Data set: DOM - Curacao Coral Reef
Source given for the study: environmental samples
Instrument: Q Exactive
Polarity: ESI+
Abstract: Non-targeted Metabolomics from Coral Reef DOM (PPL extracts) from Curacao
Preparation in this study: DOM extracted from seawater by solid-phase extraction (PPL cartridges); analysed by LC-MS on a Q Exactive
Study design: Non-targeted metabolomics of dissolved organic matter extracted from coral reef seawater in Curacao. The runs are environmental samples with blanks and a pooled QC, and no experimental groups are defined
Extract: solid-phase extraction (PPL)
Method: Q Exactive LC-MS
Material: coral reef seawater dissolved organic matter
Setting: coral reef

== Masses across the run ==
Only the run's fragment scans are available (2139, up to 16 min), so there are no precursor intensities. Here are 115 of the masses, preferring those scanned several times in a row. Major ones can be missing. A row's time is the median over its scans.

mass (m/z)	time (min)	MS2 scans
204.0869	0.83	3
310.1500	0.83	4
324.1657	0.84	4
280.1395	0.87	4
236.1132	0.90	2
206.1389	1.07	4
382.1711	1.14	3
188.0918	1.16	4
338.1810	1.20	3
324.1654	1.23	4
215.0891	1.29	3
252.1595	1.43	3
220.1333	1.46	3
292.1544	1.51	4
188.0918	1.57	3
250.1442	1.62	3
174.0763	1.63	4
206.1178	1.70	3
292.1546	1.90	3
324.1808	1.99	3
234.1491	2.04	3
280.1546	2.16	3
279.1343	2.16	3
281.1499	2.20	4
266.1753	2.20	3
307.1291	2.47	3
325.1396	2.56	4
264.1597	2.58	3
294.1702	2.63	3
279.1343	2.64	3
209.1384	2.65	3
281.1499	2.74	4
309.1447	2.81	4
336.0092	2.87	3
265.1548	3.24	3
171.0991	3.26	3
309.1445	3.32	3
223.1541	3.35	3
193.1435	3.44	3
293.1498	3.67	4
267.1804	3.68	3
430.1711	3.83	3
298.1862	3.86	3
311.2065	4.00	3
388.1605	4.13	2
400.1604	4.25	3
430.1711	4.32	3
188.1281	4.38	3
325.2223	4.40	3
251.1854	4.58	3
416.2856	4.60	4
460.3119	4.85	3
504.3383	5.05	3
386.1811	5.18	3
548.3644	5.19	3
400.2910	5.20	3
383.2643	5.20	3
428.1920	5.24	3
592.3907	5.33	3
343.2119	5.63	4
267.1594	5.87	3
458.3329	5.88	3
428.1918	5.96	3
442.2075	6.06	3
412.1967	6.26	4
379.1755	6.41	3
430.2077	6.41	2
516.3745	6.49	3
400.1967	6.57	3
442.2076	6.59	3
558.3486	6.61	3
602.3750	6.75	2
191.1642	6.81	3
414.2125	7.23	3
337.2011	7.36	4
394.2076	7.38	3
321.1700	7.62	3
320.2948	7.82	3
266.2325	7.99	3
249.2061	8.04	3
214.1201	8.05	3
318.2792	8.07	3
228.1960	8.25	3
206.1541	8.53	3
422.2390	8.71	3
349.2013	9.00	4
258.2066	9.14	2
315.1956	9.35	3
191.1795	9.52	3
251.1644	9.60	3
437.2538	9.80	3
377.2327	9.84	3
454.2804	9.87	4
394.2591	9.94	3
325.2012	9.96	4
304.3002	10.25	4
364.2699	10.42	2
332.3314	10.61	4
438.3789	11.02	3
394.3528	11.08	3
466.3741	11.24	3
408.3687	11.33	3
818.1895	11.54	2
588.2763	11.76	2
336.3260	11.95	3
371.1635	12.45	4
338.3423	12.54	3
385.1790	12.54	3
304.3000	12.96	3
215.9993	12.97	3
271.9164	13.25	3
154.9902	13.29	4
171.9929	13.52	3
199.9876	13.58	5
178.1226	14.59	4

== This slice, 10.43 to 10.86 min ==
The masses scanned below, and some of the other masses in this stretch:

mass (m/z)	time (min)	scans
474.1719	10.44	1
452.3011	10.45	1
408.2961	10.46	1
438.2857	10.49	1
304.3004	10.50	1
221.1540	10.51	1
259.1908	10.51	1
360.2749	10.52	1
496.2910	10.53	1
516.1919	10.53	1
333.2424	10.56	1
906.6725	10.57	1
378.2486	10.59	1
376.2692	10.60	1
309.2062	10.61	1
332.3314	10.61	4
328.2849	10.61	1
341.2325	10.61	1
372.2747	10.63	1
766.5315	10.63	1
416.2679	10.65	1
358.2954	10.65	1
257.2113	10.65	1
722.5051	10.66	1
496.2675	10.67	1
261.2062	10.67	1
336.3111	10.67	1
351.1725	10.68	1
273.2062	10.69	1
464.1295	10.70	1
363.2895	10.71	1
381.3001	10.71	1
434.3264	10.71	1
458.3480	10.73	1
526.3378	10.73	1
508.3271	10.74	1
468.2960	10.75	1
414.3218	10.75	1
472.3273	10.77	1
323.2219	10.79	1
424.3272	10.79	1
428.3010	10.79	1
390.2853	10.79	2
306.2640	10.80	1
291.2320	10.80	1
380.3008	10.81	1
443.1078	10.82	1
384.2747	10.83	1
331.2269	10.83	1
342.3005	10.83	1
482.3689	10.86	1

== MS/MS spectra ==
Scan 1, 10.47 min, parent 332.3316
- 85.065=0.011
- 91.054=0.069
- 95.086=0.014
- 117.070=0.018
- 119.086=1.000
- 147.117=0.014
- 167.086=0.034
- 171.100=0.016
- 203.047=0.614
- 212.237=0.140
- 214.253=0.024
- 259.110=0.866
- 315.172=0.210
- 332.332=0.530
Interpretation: Ion formula C23H42N+; adduct and structure open. Some main peaks are unassigned, so the spectrum may be mixed.

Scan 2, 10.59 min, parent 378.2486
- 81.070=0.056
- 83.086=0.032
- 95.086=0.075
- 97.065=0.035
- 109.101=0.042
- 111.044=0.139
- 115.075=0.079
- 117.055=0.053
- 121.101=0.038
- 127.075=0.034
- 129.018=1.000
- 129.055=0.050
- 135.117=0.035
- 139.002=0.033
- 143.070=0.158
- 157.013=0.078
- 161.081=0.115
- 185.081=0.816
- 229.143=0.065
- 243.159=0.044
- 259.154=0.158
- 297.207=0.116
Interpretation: Tentatively Tributyl citrate, CCCCOC(=O)CC(O)(CC(=O)OCCCC)C(=O)OCCCC (C18H32O7, [M+NH4]+). (p = 0.59). Likely class: Carboxylic acids and derivatives.
Ranked candidates for C18H32O7 [M+NH4]+:
0.59 Tributyl citrate, CCCCOC(=O)CC(O)(CC(=O)OCCCC)C(=O)OCCCC
0.10 tris(2-methylpropyl) 2-hydroxypropane-1,2,3-tricarboxylate, CC(C)COC(=O)CC(O)(CC(=O)OCC(C)C)C(=O)OCC(C)C
0.04 CCCCOC(=O)CC(O)(CC(=O)OCC(C)C)C(=O)OCC(C)C
0.27 other
Peak formulas, by exact mass:
297.207: C17H29O4+
259.154: C13H23O5+
243.159: C13H23O4+
229.143: C12H21O4+
185.081: C9H13O4+
161.081: C7H13O4+
157.013: C6H5O5+
143.070: C7H11O3+
129.055: C6H9O3+
129.018: C5H5O4+
117.055: C5H9O3+
115.075: C6H11O2+
111.044: C6H7O2+
109.101: C8H13+
95.086: C7H11+
81.070: C6H9+

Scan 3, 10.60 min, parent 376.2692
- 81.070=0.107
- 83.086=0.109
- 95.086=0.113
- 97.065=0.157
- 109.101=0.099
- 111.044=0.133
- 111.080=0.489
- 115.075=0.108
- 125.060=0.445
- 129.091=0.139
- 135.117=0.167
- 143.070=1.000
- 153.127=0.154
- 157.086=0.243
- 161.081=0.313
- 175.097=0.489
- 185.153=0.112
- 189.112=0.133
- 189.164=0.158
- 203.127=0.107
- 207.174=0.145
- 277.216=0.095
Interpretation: C19H38NO6+; most likely C19H34O6 as [M+NH4]+. No structure assigned. (p = 0.98). Likely class: Fatty Acyls.
Peak formulas, by exact mass:
277.216: C18H29O2+
203.127: C10H19O4+
189.164: C14H21+
189.112: C9H17O4+
185.153: C11H21O2+
175.097: C8H15O4+
161.081: C7H13O4+
157.086: C8H13O3+
153.127: C10H17O+
143.070: C7H11O3+
135.117: C10H15+
129.091: C7H13O2+
125.060: C7H9O2+
115.075: C6H11O2+
111.080: C7H11O+
111.044: C6H7O2+
109.101: C8H13+
97.065: C6H9O+
95.086: C7H11+
83.086: C6H11+
81.070: C6H9+

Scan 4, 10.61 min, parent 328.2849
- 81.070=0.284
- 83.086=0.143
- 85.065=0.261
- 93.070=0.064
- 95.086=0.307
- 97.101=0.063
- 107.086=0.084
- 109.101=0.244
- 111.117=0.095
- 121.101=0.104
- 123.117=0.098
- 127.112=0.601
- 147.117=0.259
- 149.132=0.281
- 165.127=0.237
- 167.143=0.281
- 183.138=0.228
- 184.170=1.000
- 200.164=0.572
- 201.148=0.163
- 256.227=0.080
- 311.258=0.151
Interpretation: Ion formula C19H38NO3+; adduct and structure open. (p = 1.00).
Peak formulas, by exact mass:
311.258: C19H35O3+ (loss of NH3)
256.227: C15H30NO2+ (loss of C4H8O)
201.148: C11H21O3+
200.164: C11H22NO2+
184.170: C11H22NO+
183.138: C11H19O2+
167.143: C11H19O+
165.127: C11H17O+
149.132: C11H17+
147.117: C11H15+
127.112: C8H15O+
123.117: C9H15+
121.101: C9H13+
111.117: C8H15+
109.101: C8H13+
107.086: C8H11+
97.101: C7H13+
95.086: C7H11+
93.070: C7H9+
85.065: C5H9O+
83.086: C6H11+
81.070: C6H9+

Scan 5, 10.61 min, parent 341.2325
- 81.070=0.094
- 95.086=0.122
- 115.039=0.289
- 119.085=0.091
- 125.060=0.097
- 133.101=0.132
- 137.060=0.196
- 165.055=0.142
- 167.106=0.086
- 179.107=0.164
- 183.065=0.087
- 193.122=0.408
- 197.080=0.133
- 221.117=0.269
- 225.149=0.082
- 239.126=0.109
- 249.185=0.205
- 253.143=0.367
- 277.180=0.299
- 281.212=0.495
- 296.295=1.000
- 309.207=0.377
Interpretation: C19H33O5+; most likely C19H32O5 as [M+H]+. No structure assigned. (p = 0.87).
Peak formulas, by exact mass:
309.207: C18H29O4+ (loss of CH4O)
277.180: C17H25O3+
253.143: C14H21O4+ (loss of C5H12O)
249.185: C16H25O2+ (loss of C3H8O3)
225.149: C13H21O3+
197.080: C10H13O4+
193.122: C12H17O2+
183.065: C9H11O4+
179.107: C11H15O2+
167.106: C10H15O2+
165.055: C9H9O3+
137.060: C8H9O2+
133.101: C10H13+
125.060: C7H9O2+
119.085: C9H11+
115.039: C5H7O3+
95.086: C7H11+
81.070: C6H9+

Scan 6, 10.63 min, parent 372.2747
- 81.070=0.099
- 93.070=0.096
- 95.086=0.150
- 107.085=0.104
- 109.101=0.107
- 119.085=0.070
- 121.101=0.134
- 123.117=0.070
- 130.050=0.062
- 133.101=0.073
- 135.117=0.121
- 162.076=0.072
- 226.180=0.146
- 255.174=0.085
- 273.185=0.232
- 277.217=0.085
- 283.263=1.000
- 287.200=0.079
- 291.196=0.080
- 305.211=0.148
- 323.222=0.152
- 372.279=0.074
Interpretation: Ion formula C20H38NO5+; adduct and structure open. (p = 1.00).
Peak formulas, by exact mass:
323.222: C19H31O4+
305.211: C19H29O3+
291.196: C18H27O3+
287.200: C19H27O2+
283.263: C18H35O2+ (loss of C2H3NO3)
277.217: C18H29O2+
273.185: C18H25O2+
255.174: C18H23O+
226.180: C13H24NO2+
162.076: C6H12NO4+
135.117: C10H15+
133.101: C10H13+
123.117: C9H15+
121.101: C9H13+
119.085: C9H11+
109.101: C8H13+
107.085: C8H11+
95.086: C7H11+
93.070: C7H9+
81.070: C6H9+

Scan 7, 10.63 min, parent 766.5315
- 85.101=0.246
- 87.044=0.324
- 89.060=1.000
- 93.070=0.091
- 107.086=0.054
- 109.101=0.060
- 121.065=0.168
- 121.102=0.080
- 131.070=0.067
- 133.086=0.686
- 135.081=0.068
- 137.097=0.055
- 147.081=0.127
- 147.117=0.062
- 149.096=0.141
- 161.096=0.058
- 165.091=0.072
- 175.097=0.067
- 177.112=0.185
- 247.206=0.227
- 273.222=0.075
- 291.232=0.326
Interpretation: [M+NH4]+ of C39H72O13; a weak lead is CCCCCCCCCc1ccc(OCCOCCOCCOCCOCCOCCOCCOCCOCCOCCOCCOCCO)cc1 or something close to it. (p = 0.52).
Ranked candidates for C39H72O13 [M+NH4]+:
0.33 CCCCCCCCCc1ccc(OCCOCCOCCOCCOCCOCCOCCOCCOCCOCCOCCOCCO)cc1
0.04 CCCCCCC(C)(C)c1ccc(OCCOCCOCCOCCOCCOCCOCCOCCOCCOCCOCCOCCO)cc1
0.63 other
Peak formulas, by exact mass:
291.232: C19H31O2+
273.222: C19H29O+
247.206: C17H27O+
177.112: C8H17O4+
175.097: C8H15O4+
165.091: C10H13O2+
161.096: C11H13O+
149.096: C10H13O+
147.117: C11H15+
147.081: C10H11O+
137.097: C9H13O+
135.081: C9H11O+
133.086: C6H13O3+
131.070: C6H11O3+
121.102: C9H13+
121.065: C8H9O+
109.101: C8H13+
107.086: C8H11+
93.070: C7H9+
89.060: C4H9O2+
87.044: C4H7O2+
85.101: C6H13+

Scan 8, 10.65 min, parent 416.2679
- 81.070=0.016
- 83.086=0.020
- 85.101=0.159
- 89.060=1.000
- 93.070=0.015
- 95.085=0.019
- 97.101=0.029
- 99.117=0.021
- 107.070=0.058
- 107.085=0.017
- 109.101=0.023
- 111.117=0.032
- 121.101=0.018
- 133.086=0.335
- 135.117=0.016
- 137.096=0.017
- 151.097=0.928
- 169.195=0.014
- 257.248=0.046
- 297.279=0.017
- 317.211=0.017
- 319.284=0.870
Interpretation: [M+NH4]+ of C18H38O7S; a weak lead is 2-[2-(2-dodecoxyethoxy)ethoxy]ethyl hydrogen sulfate, CCCCCCCCCCCCOCCOCCOCCOS(=O)(=O)O or something close to it. (p = 0.70). Likely class: Organic sulfuric acids and derivatives.
Peak formulas, by exact mass:
319.284: C18H39O4+ (loss of H3NO3S)
257.248: C16H33O2+
151.097: C6H15O4+
133.086: C6H13O3+
107.070: C4H11O3+
89.060: C4H9O2+
85.101: C6H13+

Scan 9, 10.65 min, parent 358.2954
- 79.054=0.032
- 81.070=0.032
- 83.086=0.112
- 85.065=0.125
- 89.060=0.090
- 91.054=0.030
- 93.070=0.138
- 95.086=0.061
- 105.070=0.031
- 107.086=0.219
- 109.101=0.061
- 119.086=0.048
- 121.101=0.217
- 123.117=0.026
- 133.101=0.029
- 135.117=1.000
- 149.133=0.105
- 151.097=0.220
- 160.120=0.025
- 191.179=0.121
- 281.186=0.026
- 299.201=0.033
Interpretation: Ion formula C20H40NO4+; adduct and structure open. (p = 0.95).
Peak formulas, by exact mass:
191.179: C14H23+
151.097: C6H15O4+
149.133: C11H17+
135.117: C10H15+
121.101: C9H13+
119.086: C9H11+
109.101: C8H13+
107.086: C8H11+
95.086: C7H11+
93.070: C7H9+
85.065: C5H9O+
83.086: C6H11+

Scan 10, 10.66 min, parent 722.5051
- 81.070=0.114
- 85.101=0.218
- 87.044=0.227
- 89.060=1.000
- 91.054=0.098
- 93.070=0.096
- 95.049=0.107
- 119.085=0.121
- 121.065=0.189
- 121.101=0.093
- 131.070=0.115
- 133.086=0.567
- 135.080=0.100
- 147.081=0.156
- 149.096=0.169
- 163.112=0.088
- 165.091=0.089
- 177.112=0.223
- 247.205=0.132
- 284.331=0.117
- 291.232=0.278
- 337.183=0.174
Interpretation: [M+NH4]+ of C37H68O12; a weak lead is CCCCCCCCCc1ccc(OCCOCCOCCOCCOCCOCCOCCOCCOCCOCCOCCO)cc1 or something close to it. (p = 0.52). Likely class: Phenol ethers.
Ranked candidates for C37H68O12 [M+NH4]+:
0.34 CCCCCCCCCc1ccc(OCCOCCOCCOCCOCCOCCOCCOCCOCCOCCOCCO)cc1
0.09 CCCCCCC(C)(C)c1ccc(OCCOCCOCCOCCOCCOCCOCCOCCOCCOCCOCCO)cc1
0.04 CCC(C)CCC(CC)c1ccc(OCCOCCOCCOCCOCCOCCOCCOCCOCCOCCOCCO)cc1
0.53 other
Peak formulas, by exact mass:
337.183: C25H23N+•
291.232: C19H31O2+
284.331: C19H42N+
247.205: C17H27O+
177.112: C8H17O4+
165.091: C10H13O2+
163.112: C11H15O+
149.096: C10H13O+
147.081: C10H11O+
135.080: C9H11O+
133.086: C6H13O3+
131.070: C6H11O3+
121.101: C9H13+
121.065: C8H9O+
119.085: C9H11+
95.049: C6H7O+
93.070: C7H9+
91.054: C7H7+
89.060: C4H9O2+
87.044: C4H7O2+
85.101: C6H13+
81.070: C6H9+

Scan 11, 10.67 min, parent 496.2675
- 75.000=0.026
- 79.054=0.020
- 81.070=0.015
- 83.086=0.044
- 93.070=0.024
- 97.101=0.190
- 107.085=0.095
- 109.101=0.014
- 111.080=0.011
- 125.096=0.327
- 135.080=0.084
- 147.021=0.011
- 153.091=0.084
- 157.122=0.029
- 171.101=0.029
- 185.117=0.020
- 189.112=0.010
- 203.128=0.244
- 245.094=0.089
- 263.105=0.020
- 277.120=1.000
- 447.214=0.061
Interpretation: C23H43ClNO8+; most likely C23H39ClO8 as [M+NH4]+. No structure assigned. (p = 0.78). Likely class: Carboxylic acids and derivatives.
Peak formulas, by exact mass:
447.214: C22H36ClO7+
277.120: C13H22ClO4+
245.094: C12H18ClO3+
203.128: C10H19O4+
153.091: C9H13O2+
135.080: C9H11O+
125.096: C8H13O+
107.085: C8H11+
97.101: C7H13+
83.086: C6H11+

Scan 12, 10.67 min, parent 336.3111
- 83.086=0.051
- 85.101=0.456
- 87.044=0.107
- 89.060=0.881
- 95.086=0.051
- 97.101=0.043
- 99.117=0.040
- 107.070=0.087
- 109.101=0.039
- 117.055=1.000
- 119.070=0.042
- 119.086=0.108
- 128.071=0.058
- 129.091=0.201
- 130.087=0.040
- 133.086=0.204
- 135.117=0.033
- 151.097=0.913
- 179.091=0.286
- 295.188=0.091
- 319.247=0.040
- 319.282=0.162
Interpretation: [M+NH4]+ of C18H38O4; a weak lead is Triethylene Glycol Monododecyl Ether, CCCCCCCCCCCCOCCOCCOCCO or something close to it. (p = 0.67).
Peak formulas, by exact mass:
151.097: C6H15O4+
129.091: C7H13O2+
119.086: C9H11+
119.070: C5H11O3+
117.055: C5H9O3+
107.070: C4H11O3+
99.117: C7H15+
97.101: C7H13+
95.086: C7H11+
87.044: C4H7O2+
85.101: C6H13+
83.086: C6H11+

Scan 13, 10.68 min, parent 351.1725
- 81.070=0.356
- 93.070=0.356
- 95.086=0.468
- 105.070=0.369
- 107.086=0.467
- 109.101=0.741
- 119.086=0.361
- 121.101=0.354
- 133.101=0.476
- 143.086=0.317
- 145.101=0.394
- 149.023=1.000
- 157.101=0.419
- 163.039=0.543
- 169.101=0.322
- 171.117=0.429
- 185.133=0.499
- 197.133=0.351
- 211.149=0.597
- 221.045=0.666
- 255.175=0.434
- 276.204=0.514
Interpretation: Small ions: 171.117 C13H15+, 169.101 C13H13+, 157.101 C12H13+, 145.101 C11H13+, 143.086 C11H11+, 133.101 C10H13+, 121.101 C9H13+, 119.086 C9H11+, 109.101 C8H13+, 107.086 C8H11+, 105.070 C8H9+, 95.086 C7H11+, 93.070 C7H9+, 81.070 C6H9+.

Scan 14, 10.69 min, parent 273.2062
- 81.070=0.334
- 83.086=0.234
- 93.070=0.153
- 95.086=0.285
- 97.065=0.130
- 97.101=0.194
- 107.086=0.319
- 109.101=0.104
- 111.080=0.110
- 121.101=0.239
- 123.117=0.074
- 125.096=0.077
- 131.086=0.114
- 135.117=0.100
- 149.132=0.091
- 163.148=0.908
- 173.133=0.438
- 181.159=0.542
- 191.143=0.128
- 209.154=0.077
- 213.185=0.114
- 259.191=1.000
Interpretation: C15H29O4+; most likely C15H28O4 as [M+H]+. No structure assigned. (p = 0.99). Likely class: Fatty Acyls.
Ranked candidates for C15H28O4 [M+H]+:
0.15 Dimethyl brassylate, COC(=O)CCCCCCCCCCCC(=O)OC
0.85 other
Peak formulas, by exact mass:
259.191: C14H27O4+ (loss of CH2)
213.185: C13H25O2+ (loss of C2H4O2)
209.154: C13H21O2+
191.143: C13H19O+
181.159: C12H21O+ (loss of C3H8O3)
173.133: C13H17+
163.148: C12H19+
149.132: C11H17+
135.117: C10H15+
131.086: C10H11+
125.096: C8H13O+
123.117: C9H15+
121.101: C9H13+
111.080: C7H11O+
109.101: C8H13+
107.086: C8H11+
97.101: C7H13+
97.065: C6H9O+
95.086: C7H11+
93.070: C7H9+
83.086: C6H11+
81.070: C6H9+

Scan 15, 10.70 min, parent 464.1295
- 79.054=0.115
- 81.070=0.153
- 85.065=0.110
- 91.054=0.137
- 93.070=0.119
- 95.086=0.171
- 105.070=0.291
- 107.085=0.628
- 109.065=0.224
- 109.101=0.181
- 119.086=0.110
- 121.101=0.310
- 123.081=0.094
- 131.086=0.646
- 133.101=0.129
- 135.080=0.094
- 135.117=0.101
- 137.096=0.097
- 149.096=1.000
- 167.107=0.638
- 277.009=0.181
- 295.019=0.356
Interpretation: Formula candidates: C22H27NO6PS+, score 0.08. Small ions: 149.096 C10H13O+, 137.096 C9H13O+, 135.117 C10H15+, 135.080 C9H11O+, 133.101 C10H13+, 131.086 C10H11+, 123.081 C8H11O+, 121.101 C9H13+, 119.086 C9H11+, 109.101 C8H13+, 109.065 C7H9O+, 107.085 C8H11+, 105.070 C8H9+, 95.086 C7H11+, 93.070 C7H9+, 91.054 C7H7+, 85.065 C5H9O+, 81.070 C6H9+, 79.054 C6H7+.

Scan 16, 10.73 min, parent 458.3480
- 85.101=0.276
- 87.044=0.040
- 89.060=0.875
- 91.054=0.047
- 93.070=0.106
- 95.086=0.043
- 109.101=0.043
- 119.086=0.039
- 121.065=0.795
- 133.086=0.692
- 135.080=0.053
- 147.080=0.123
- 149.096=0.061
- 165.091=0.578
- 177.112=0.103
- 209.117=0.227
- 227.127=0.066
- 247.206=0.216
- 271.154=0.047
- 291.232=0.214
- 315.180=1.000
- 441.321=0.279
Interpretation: C25H48NO6+; most likely C25H44O6 as [M+NH4]+. No structure assigned. (p = 1.00). Likely class: Benzene and substituted derivatives.
Ranked candidates for C25H44O6 [M+NH4]+:
0.28 CCCCCCC(C)(C)c1ccc(OCCOCCOCCOCCOCCO)cc1
0.14 CCCCCCCCCc1ccc(OCCOCCOCCOCCOCCO)cc1
0.58 other
Peak formulas, by exact mass:
441.321: C25H45O6+ (loss of NH3)
315.180: C16H27O6+
271.154: C14H23O5+
247.206: C17H27O+
227.127: C12H19O4+
209.117: C12H17O3+
165.091: C10H13O2+
149.096: C10H13O+
147.080: C10H11O+
135.080: C9H11O+
121.065: C8H9O+
109.101: C8H13+
95.086: C7H11+
93.070: C7H9+
91.054: C7H7+
85.101: C6H13+

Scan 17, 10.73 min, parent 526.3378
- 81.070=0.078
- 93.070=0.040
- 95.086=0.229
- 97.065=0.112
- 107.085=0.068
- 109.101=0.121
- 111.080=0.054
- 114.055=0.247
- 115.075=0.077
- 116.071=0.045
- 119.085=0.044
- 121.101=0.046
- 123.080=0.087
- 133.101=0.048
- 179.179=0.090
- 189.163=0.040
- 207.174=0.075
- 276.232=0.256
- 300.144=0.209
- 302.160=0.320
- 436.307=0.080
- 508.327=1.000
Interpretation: [M+H]+ of C28H47NO8; a weak lead is Tumonoic Acid B, CCCCCCCC=C(C)C(O)C(C)C(=O)N1CCCC1C(=O)OC(C(=O)OC(C)C(=O)O)C(C)CC or something close to it. (p = 0.52). Likely class: Peptidomimetics.
Ranked candidates for C28H47NO8 [M+H]+:
0.29 Tumonoic Acid B, CCCCCCCC=C(C)C(O)C(C)C(=O)N1CCCC1C(=O)OC(C(=O)OC(C)C(=O)O)C(C)CC
0.71 other
Peak formulas, by exact mass:
508.327: C28H46NO7+ (loss of H2O)
436.307: C25H42NO5+ (loss of C3H6O3)
302.160: C14H24NO6+
300.144: C14H22NO6+
276.232: C18H30NO+
207.174: C14H23O+
189.163: C14H21+
179.179: C13H23+
133.101: C10H13+
123.080: C8H11O+
121.101: C9H13+
119.085: C9H11+
116.071: C5H10NO2+
115.075: C6H11O2+
114.055: C5H8NO2+
111.080: C7H11O+
109.101: C8H13+
107.085: C8H11+
97.065: C6H9O+
95.086: C7H11+
81.070: C6H9+

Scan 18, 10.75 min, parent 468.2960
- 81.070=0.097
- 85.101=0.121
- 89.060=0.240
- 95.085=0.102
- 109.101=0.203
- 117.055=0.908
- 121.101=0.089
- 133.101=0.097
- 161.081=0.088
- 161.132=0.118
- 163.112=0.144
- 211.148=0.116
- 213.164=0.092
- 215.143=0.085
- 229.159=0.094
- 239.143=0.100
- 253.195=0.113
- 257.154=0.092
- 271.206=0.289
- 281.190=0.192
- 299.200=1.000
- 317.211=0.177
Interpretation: C25H42NO7+; most likely C25H38O7 as [M+NH4]+. No structure assigned. (p = 0.99).
Peak formulas, by exact mass:
317.211: C20H29O3+
271.206: C19H27O+
257.154: C17H21O2+
253.195: C19H25+
239.143: C17H19O+
229.159: C16H21O+
215.143: C15H19O+
213.164: C16H21+
211.148: C16H19+
163.112: C11H15O+
161.132: C12H17+
161.081: C7H13O4+
133.101: C10H13+
121.101: C9H13+
117.055: C5H9O3+
109.101: C8H13+
95.085: C7H11+
85.101: C6H13+
81.070: C6H9+

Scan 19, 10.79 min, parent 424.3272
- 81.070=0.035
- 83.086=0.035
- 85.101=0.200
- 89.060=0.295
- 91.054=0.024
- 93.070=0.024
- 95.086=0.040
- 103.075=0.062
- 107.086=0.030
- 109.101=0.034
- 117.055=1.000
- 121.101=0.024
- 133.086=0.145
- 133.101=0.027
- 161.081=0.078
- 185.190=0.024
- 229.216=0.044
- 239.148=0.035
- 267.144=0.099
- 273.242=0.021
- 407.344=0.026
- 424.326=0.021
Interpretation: Likely CCCCCCCCCCOCCOCCOCCOCCOCC(=O)OC or a close isomer (C21H42O7, [M+NH4]+). (p = 0.71). Likely class: Carboxylic acids and derivatives.
Peak formulas, by exact mass:
424.326: C21H46NO7+ precursor
267.144: C11H23O7+
229.216: C14H29O2+
161.081: C7H13O4+
133.086: C6H13O3+
117.055: C5H9O3+
103.075: C5H11O2+
95.086: C7H11+
89.060: C4H9O2+
85.101: C6H13+

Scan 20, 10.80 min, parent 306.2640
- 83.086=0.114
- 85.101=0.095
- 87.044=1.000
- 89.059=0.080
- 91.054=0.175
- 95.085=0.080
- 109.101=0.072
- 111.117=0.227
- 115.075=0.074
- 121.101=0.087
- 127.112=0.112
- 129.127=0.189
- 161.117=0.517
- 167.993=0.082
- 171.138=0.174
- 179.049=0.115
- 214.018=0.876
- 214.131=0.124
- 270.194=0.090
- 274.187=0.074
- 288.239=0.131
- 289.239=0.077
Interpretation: C16H36NO4+; most likely C16H32O4 as [M+NH4]+. No structure assigned. (p = 0.88).
Peak formulas, by exact mass:
161.117: C8H17O3+
129.127: C8H17O+
127.112: C8H15O+
121.101: C9H13+
115.075: C6H11O2+
111.117: C8H15+
109.101: C8H13+
95.085: C7H11+
91.054: C7H7+
87.044: C4H7O2+
85.101: C6H13+
83.086: C6H11+

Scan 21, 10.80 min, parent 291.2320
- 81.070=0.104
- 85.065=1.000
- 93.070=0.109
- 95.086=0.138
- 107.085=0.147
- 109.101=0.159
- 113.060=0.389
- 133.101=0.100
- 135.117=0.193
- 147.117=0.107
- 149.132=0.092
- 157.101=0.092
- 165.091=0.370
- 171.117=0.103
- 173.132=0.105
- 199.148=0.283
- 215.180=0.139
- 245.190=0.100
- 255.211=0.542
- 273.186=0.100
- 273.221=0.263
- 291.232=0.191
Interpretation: C19H31O2+; most likely C19H30O2 as [M+H]+. No structure assigned. (p = 0.74).
Peak formulas, by exact mass:
291.232: C19H31O2+ precursor
273.221: C19H29O+ (loss of H2O)
255.211: C19H27+ (loss of 2 H2O)
245.190: C17H25O+ (loss of C2H6O)
215.180: C16H23+ (loss of C3H8O2)
173.132: C13H17+
165.091: C10H13O2+
157.101: C12H13+
149.132: C11H17+
147.117: C11H15+
135.117: C10H15+
133.101: C10H13+
113.060: C6H9O2+
109.101: C8H13+
107.085: C8H11+
95.086: C7H11+
93.070: C7H9+
85.065: C5H9O+
81.070: C6H9+

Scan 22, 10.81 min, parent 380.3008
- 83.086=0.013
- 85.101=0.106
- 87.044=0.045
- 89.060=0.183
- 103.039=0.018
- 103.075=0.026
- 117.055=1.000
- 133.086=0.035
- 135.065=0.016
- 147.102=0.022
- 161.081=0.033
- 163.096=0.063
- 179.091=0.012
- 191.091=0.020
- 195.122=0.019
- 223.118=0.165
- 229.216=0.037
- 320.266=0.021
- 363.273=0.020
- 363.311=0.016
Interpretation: C19H42NO6+; most likely C19H38O6 as [M+NH4]+. No structure assigned. (p = 0.99).
Ranked candidates for C19H38O6 [M+NH4]+:
0.46 methyl 2-[2-[2-(2-decoxyethoxy)ethoxy]ethoxy]acetate, CCCCCCCCCCOCCOCCOCCOCC(=O)OC
0.54 other
Peak formulas, by exact mass:
223.118: C9H19O6+
163.096: C7H15O4+
117.055: C5H9O3+
89.060: C4H9O2+
87.044: C4H7O2+
85.101: C6H13+

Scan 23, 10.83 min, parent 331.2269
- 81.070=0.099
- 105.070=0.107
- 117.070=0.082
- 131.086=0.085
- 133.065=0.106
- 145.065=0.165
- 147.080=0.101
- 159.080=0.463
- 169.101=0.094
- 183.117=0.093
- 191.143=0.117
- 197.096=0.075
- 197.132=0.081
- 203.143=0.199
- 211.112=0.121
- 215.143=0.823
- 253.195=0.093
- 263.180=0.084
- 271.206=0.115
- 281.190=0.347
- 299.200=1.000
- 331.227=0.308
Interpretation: [M+H]+ of C21H30O3; a weak lead is CCCCCC=CC=C1C=CC(=O)C1CC=CCCCC(=O)OC or something close to it. (p = 0.51).
Ranked candidates for C21H30O3 [M+H]+:
0.13 CCCCCC=CC=C1C=CC(=O)C1CC=CCCCC(=O)OC
0.87 other
Peak formulas, by exact mass:
331.227: C21H31O3+ precursor
299.200: C20H27O2+ (loss of CH4O)
281.190: C20H25O+
271.206: C19H27O+ (loss of C2H4O2)
263.180: C20H23+
253.195: C19H25+ (loss of C2H6O3)
215.143: C15H19O+
203.143: C14H19O+
197.132: C15H17+
191.143: C13H19O+
183.117: C14H15+
169.101: C13H13+
159.080: C11H11O+
147.080: C10H11O+
145.065: C10H9O+
133.065: C9H9O+
131.086: C10H11+
117.070: C9H9+
105.070: C8H9+
81.070: C6H9+

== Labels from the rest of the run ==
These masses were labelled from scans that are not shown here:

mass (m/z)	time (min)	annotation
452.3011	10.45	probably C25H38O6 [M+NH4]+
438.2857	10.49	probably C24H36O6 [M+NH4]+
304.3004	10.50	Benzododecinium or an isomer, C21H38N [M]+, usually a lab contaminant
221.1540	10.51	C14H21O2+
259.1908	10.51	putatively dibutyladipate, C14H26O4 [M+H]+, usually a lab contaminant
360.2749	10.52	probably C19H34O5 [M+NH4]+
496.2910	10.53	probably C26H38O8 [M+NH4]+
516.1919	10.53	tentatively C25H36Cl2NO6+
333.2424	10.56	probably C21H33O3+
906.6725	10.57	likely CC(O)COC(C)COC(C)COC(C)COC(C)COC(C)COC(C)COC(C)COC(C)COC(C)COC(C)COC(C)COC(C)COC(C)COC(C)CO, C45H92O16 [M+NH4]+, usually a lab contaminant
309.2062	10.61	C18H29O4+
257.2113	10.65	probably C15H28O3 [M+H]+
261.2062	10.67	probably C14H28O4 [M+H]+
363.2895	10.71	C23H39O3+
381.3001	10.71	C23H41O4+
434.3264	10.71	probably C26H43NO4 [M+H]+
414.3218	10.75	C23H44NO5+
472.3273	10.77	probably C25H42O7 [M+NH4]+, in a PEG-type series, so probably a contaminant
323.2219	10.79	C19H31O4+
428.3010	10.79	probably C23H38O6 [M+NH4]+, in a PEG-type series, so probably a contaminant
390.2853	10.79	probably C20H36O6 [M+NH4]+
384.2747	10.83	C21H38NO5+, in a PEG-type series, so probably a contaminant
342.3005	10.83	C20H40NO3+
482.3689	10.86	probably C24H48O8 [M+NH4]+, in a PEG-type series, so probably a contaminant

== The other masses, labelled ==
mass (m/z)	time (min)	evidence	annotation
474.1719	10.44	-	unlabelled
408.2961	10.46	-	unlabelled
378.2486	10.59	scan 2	tentatively Tributyl citrate, C18H32O7 [M+NH4]+, usually a lab contaminant
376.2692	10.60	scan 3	probably C19H34O6 [M+NH4]+
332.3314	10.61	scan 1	probably C23H42N+ (the spectrum may be mixed)
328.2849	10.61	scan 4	C19H38NO3+
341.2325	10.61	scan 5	probably C19H32O5 [M+H]+
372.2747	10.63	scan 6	C20H38NO5+
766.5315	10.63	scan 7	tentatively CCCCCCCCCc1ccc(OCCOCCOCCOCCOCCOCCOCCOCCOCCOCCOCCOCCO)cc1 or an isomer, C39H72O13 [M+NH4]+, usually a lab contaminant
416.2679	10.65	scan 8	tentatively 2-[2-(2-dodecoxyethoxy)ethoxy]ethyl hydrogen sulfate or an isomer, C18H38O7S [M+NH4]+, usually a lab contaminant
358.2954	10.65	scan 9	C20H40NO4+
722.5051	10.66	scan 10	tentatively CCCCCCCCCc1ccc(OCCOCCOCCOCCOCCOCCOCCOCCOCCOCCOCCO)cc1 or an isomer, C37H68O12 [M+NH4]+, usually a lab contaminant
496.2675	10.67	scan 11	probably C23H39ClO8 [M+NH4]+
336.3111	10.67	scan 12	tentatively Triethylene Glycol Monododecyl Ether or an isomer, C18H38O4 [M+NH4]+, usually a lab contaminant
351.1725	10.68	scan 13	unlabelled
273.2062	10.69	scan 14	probably C15H28O4 [M+H]+
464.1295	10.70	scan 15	unlabelled
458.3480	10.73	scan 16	probably C25H44O6 [M+NH4]+
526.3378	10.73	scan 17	tentatively Tumonoic Acid B or an isomer, C28H47NO8 [M+H]+
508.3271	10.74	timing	probably [M+H-H2O]+ of the molecule that gives 526.3378 (tentatively Tumonoic Acid B or an isomer)
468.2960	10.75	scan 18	probably C25H38O7 [M+NH4]+
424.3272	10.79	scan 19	likely CCCCCCCCCCOCCOCCOCCOCCOCC(=O)OC or an isomer, C21H42O7 [M+NH4]+, usually a lab contaminant
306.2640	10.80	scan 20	probably C16H32O4 [M+NH4]+, in a PEG-type series, so probably a contaminant
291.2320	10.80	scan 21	probably C19H30O2 [M+H]+
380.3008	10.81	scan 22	probably C19H38O6 [M+NH4]+
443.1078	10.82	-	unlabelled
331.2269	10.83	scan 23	tentatively CCCCCC=CC=C1C=CC(=O)C1CC=CCCCC(=O)OC or an isomer, C21H30O3 [M+H]+

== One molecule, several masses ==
- At 10.73 min, 2 masses probably come from one molecule, tentatively Tumonoic Acid B or an isomer (C28H47NO8): 526.3378 [M+H]+ and 508.3271 [M+H-H2O]+.